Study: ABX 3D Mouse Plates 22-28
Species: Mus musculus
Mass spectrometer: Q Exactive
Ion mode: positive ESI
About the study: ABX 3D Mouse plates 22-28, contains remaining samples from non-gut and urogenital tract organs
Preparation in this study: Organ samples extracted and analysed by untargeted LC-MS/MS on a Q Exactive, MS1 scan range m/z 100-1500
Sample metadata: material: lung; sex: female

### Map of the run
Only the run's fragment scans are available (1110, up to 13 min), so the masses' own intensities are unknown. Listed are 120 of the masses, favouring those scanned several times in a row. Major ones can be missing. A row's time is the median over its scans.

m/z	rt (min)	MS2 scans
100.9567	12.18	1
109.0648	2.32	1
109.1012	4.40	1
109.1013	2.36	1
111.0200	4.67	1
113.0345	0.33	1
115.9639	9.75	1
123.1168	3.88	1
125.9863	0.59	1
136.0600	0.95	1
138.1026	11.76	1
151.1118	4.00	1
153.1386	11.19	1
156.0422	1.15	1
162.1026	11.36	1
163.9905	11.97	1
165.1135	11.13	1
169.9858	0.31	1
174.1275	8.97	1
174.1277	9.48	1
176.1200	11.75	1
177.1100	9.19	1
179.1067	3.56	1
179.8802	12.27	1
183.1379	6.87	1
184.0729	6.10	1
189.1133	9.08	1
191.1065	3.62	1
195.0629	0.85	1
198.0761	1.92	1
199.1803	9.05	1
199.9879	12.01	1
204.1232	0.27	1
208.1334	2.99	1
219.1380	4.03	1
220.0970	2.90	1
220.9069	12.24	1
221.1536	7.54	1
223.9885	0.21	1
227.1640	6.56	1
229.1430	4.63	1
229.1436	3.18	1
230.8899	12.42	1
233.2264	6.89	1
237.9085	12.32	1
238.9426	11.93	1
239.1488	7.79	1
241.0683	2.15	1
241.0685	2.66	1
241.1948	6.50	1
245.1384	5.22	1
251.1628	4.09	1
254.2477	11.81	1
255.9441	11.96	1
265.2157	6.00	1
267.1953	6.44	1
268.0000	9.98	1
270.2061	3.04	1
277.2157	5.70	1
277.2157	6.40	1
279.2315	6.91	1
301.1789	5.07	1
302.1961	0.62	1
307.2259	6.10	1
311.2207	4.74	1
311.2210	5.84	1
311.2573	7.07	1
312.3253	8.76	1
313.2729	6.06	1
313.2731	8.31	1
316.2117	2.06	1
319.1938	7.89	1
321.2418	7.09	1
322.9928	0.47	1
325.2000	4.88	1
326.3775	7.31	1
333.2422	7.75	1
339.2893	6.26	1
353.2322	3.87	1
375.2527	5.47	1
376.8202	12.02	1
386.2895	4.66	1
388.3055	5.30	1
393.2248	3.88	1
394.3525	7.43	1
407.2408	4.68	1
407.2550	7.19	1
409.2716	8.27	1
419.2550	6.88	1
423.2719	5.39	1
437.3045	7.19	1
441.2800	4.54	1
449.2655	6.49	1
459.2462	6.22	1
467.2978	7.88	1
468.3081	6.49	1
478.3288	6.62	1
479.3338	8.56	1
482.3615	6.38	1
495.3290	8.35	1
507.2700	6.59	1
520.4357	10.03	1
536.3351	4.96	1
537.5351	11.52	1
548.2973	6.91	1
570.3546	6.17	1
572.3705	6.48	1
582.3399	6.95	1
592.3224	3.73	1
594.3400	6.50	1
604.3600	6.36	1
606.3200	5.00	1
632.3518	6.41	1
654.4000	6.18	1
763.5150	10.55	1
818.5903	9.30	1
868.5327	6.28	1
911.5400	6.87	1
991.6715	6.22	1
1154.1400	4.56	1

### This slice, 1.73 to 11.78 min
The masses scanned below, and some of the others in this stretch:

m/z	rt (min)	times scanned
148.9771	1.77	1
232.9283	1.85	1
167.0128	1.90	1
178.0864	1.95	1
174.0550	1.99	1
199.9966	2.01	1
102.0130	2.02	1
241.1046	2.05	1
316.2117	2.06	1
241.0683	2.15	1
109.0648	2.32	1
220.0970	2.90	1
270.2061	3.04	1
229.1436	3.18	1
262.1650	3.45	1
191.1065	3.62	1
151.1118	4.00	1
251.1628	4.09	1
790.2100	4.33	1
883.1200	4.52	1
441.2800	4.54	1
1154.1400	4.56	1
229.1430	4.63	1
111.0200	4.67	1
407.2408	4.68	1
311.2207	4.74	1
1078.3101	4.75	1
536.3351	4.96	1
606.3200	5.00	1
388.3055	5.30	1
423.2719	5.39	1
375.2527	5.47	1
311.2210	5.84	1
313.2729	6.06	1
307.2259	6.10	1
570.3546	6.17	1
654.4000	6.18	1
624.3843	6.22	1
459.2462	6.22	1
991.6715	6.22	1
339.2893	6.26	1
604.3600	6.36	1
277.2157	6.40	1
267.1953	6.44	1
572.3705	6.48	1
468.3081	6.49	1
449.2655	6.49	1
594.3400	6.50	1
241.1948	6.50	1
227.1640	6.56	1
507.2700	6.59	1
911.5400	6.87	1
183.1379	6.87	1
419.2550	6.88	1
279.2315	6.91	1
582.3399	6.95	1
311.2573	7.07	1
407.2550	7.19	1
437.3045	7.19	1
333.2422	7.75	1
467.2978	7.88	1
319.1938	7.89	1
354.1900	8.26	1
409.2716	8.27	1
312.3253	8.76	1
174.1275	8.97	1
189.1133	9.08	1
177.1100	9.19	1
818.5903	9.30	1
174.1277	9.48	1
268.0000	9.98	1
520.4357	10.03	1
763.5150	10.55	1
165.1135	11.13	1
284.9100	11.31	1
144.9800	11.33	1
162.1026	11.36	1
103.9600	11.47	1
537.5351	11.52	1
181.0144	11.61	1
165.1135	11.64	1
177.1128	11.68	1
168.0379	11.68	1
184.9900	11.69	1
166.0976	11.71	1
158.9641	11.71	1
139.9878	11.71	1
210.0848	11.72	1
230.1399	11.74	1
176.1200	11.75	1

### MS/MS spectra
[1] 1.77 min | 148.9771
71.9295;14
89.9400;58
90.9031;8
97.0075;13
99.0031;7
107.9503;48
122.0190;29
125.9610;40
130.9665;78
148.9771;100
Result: Reads as inorganic or metal-containing ion. Confidence 0.80.

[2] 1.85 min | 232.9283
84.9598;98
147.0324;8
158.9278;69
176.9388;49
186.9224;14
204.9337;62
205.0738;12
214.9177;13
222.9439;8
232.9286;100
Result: Reads as inorganic or metal-containing ion. Confidence 0.80.

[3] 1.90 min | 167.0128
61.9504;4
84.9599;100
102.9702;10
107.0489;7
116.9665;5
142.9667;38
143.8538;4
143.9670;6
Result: Reads as inorganic or metal-containing ion. This scan alone may not settle the call. Confidence 0.78.

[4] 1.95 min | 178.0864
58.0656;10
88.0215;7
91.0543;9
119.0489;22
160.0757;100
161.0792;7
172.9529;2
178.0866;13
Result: Likely 5-Hydroxytryptophol, OCCc1c[nH]c2ccc(O)cc12 (C10H11NO2, [M+H]+). Confidence 0.74.
Possible structures for C10H11NO2 [M+H]+ (probability):
  5-Hydroxytryptophol, OCCc1c[nH]c2ccc(O)cc12: 74%
  none of these: 26%
Fragment ions:
  m/z 58.0656 C3H8N+
  m/z 91.0543 C7H7+
  m/z 119.0489 C8H7O+
  m/z 160.0757 C10H10NO+
  m/z 178.0866 C10H12NO2+ precursor

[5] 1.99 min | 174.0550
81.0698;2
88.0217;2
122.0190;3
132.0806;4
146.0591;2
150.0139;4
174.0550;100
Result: Best ion formula, uncertain: C10H8NO2+. This scan alone may not settle the call.

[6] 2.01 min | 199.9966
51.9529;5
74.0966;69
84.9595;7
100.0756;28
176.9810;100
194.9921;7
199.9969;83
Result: Unassigned.

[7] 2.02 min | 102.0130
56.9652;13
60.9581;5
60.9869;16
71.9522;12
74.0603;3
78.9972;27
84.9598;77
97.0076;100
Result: Reads as inorganic or metal-containing ion. Confidence 0.80.

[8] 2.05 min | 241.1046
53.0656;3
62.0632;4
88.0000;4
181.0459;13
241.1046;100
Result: Best ion formula, uncertain: C10H18NaO5+. This scan alone may not settle the call.

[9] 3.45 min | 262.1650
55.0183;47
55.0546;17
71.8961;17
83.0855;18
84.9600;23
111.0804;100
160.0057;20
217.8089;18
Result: Low-mass fragments fit 111.0804 C7H11O+, 83.0855 C6H11+, 55.0546 C4H7+, 55.0183 C3H3O+. Formula candidates: C12H24NO5+ 0.45.

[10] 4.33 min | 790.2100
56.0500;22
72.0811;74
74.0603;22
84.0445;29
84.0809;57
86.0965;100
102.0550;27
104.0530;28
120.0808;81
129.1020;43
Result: Low-mass fragments fit 129.1020 C6H13N2O+, 120.0808 C8H10N+, 102.0550 C4H8NO2+, 86.0965 C5H12N+, 84.0809 C5H10N+, 84.0445 C4H6NO+, 74.0603 C3H8NO+, 72.0811 C4H10N+, 56.0500 C3H6N+.

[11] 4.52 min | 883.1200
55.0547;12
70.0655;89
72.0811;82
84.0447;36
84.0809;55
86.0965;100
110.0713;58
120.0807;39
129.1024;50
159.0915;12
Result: Low-mass fragments fit 159.0915 C10H11N2+, 129.1024 C6H13N2O+, 120.0807 C8H10N+, 110.0713 C5H8N3+, 86.0965 C5H12N+, 84.0809 C5H10N+, 84.0447 C4H6NO+, 72.0811 C4H10N+, 70.0655 C4H8N+, 55.0547 C4H7+.

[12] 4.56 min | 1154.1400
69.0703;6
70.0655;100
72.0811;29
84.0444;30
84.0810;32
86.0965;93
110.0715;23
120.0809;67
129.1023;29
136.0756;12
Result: Low-mass fragments fit 136.0756 C8H10NO+, 129.1023 C6H13N2O+, 120.0809 C8H10N+, 110.0715 C5H8N3+, 86.0965 C5H12N+, 84.0810 C5H10N+, 84.0444 C4H6NO+, 72.0811 C4H10N+, 70.0655 C4H8N+, 69.0703 C5H9+.

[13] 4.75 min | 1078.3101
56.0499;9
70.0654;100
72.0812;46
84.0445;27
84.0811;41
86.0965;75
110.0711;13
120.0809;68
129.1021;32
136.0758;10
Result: Low-mass fragments fit 136.0758 C8H10NO+, 129.1021 C6H13N2O+, 120.0809 C8H10N+, 110.0711 C5H8N3+, 86.0965 C5H12N+, 84.0811 C5H10N+, 84.0445 C4H6NO+, 72.0812 C4H10N+, 70.0654 C4H8N+, 56.0499 C3H6N+.

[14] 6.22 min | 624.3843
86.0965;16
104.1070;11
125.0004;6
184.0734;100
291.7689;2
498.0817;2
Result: A weak lead: PC 22:1;O2, C30H58NO10P, [M+H]+. Confidence 0.93.
Fragment ions:
  m/z 86.0965 C5H12N+
  m/z 104.1070 C5H14NO+
  m/z 125.0004 C2H6O4P+
  m/z 184.0734 C5H15NO4P+

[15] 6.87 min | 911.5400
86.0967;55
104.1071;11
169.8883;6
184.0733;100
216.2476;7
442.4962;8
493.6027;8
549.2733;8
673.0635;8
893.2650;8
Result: Low-mass fragments fit 104.1071 C5H14NO+, 86.0967 C5H12N+.

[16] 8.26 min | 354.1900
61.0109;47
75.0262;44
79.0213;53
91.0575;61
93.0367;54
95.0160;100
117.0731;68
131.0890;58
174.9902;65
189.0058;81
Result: No annotation.

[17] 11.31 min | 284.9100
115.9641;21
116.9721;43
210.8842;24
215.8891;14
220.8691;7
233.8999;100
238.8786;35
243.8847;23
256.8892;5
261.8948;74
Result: Reads as inorganic or metal-containing ion. Confidence 0.80.

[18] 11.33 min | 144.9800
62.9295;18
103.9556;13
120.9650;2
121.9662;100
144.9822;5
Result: Reads as inorganic or metal-containing ion. This scan alone may not settle the call. Confidence 0.78.

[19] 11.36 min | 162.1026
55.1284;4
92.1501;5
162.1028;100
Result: Composition C9H12N3+; not identified further. This scan alone may not settle the call.

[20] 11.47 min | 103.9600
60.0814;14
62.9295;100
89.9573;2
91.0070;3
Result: Reads as inorganic or metal-containing ion. Confidence 0.65.

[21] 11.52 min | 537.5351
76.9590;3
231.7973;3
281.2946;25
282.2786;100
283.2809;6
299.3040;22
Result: [M+H]+ of C34H68N2O2; a weak lead is N-[2-(hexadecanoylamino)ethyl]hexadecanamide, CCCCCCCCCCCCCCCC(=O)NCCNC(=O)CCCCCCCCCCCCCCC or something close to it. Confidence 0.68. Likely class: Fatty Acyls.
Fragment ions:
  m/z 281.2946 C18H37N2+
  m/z 282.2786 C18H36NO+

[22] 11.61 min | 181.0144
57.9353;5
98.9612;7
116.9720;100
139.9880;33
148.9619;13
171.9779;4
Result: Reads as inorganic or metal-containing ion. Confidence 0.80.

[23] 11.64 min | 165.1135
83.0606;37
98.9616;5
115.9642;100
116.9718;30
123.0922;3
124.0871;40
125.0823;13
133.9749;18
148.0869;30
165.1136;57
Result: Composition C8H13N4+; not identified further. This scan alone may not settle the call.

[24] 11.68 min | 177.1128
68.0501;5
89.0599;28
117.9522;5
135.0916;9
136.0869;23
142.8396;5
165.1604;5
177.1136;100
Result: Best ion formula, uncertain: C9H13N4+. This scan alone may not settle the call.

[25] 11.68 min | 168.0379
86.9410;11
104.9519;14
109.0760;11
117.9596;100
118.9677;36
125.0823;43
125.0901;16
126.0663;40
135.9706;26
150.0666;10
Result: Unknown.

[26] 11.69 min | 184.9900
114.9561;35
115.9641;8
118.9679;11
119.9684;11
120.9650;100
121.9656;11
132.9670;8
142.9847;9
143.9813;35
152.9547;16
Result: Reads as inorganic or metal-containing ion. Confidence 0.80.

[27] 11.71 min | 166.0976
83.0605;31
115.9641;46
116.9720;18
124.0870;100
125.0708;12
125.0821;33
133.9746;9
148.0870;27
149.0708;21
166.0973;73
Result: Likely formula C8H11N3O ([M+H]+, ion C8H12N3O+). Confidence 0.83.
Possible structures for C8H11N3O [M+H]+ (probability):
  CC(=O)Nc1cc(C)cc(N)n1 (in silico): 5%
  CC(=O)Nc1c(N)cccc1N (in silico): 4%
  CC(=O)Nc1nc(N)ccc1C (in silico): 3%
  none of these: 88%
Fragment ions:
  m/z 83.0605 C4H7N2+
  m/z 124.0870 C6H10N3+
  m/z 125.0708 C6H9N2O+
  m/z 148.0870 C8H10N3+
  m/z 149.0708 C8H9N2O+
  m/z 166.0973 C8H12N3O+ precursor

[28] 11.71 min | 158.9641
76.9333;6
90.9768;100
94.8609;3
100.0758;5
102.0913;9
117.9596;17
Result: Reads as salt cluster ion. Confidence 0.80.

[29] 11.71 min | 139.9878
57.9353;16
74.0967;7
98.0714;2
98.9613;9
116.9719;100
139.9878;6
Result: Reads as nickel adduct ion (NiC4H6N2+). Confidence 0.60.

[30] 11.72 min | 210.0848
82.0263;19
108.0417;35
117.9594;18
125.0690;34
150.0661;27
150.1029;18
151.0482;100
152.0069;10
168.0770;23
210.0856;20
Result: Best ion formula, uncertain: C7H13N3NaO3+. Confidence 0.77.
Possible structures for C7H13N3O3 [M+Na]+ (probability):
  CC(=O)NC(=O)NC(C)NC(C)=O (in silico): 17%
  none of these: 83%
Fragment ions:
  m/z 82.0263 C2H5NNaO+
  m/z 108.0417 C4H7NNaO+
  m/z 125.0690 C4H10N2NaO+
  m/z 150.0661 C7H8N3O+
  m/z 151.0482 C5H8N2NaO2+
  m/z 152.0069 C3H3N3NaO3+
  m/z 168.0770 C7H10N3O2+
  m/z 210.0856 C7H13N3NaO3+ precursor

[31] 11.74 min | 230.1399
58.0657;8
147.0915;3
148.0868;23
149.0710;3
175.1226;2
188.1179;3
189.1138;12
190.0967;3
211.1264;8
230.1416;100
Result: Low-mass fragments fit 148.0868 C8H10N3+, 147.0915 C9H11N2+, 58.0657 C3H8N+.

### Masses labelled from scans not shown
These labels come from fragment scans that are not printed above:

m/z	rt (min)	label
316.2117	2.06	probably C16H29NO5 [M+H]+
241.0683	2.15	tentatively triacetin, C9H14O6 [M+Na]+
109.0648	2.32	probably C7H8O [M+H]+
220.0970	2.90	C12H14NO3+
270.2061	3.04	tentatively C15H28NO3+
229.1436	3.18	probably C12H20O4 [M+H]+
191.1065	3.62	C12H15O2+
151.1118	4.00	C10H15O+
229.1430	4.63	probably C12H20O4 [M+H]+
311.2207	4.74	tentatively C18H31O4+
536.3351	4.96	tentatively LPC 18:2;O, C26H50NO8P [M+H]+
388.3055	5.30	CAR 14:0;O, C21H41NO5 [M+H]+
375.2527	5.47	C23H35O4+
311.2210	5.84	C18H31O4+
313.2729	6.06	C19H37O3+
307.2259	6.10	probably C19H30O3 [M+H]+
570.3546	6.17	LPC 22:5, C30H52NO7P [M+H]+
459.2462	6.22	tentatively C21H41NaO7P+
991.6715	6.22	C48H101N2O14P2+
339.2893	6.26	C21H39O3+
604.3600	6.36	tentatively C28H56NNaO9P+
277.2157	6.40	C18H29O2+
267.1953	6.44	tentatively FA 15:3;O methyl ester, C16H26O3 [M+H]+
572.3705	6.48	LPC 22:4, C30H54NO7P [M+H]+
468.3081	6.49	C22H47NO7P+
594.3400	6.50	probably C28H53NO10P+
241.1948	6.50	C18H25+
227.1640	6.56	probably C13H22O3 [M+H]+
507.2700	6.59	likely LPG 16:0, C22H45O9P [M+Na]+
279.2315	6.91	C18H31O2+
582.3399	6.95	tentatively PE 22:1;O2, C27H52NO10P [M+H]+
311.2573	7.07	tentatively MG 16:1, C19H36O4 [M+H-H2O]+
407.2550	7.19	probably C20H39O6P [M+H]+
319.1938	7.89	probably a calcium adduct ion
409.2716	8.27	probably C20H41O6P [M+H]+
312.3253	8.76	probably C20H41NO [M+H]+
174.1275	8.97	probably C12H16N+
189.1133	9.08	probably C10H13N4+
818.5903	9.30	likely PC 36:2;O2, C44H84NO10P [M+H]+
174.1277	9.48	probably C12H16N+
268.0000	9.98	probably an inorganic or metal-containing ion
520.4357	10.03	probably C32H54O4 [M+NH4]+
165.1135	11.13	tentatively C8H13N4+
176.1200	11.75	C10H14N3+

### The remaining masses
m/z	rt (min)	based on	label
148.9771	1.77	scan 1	probably an inorganic or metal-containing ion
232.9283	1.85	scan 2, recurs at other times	probably an inorganic or metal-containing ion (perhaps background, or a peak's tail)
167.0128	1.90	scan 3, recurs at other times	probably an inorganic or metal-containing ion (perhaps background, or a peak's tail)
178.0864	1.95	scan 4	likely 5-Hydroxytryptophol, C10H11NO2 [M+H]+
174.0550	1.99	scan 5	tentatively C10H8NO2+
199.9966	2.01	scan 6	unknown
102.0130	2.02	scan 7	probably an inorganic or metal-containing ion
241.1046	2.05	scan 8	tentatively C10H18NaO5+
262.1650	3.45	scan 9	unknown
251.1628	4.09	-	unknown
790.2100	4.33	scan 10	unknown
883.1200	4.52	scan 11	unknown
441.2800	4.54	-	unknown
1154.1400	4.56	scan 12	unknown
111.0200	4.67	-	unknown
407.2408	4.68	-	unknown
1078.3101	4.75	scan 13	unknown
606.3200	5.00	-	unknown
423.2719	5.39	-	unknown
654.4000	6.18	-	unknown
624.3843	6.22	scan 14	tentatively PC 22:1;O2, C30H58NO10P [M+H]+
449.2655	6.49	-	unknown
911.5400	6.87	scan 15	unknown
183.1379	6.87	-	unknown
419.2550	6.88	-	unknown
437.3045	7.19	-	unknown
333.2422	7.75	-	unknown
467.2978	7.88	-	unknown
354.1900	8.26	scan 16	unknown
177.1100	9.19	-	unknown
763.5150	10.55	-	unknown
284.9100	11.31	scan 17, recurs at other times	probably an inorganic or metal-containing ion (perhaps background, or a peak's tail)
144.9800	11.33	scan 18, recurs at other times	probably an inorganic or metal-containing ion (perhaps background, or a peak's tail)
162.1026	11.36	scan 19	probably C9H12N3+
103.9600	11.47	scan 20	probably an inorganic or metal-containing ion
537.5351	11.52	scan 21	tentatively N-[2-(hexadecanoylamino)ethyl]hexadecanamide or an isomer, C34H68N2O2 [M+H]+, usually a lab contaminant
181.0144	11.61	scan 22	probably an inorganic or metal-containing ion
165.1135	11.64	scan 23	probably C8H13N4+
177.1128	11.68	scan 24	tentatively C9H13N4+
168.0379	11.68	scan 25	unknown
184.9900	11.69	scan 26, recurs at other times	probably an inorganic or metal-containing ion (perhaps background, or a peak's tail)
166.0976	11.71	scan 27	probably C8H11N3O [M+H]+
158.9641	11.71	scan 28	probably a salt cluster ion
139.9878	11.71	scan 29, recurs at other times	probably a nickel adduct ion (perhaps background, or a peak's tail)
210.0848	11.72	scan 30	tentatively C7H13N3NaO3+
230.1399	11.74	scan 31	unknown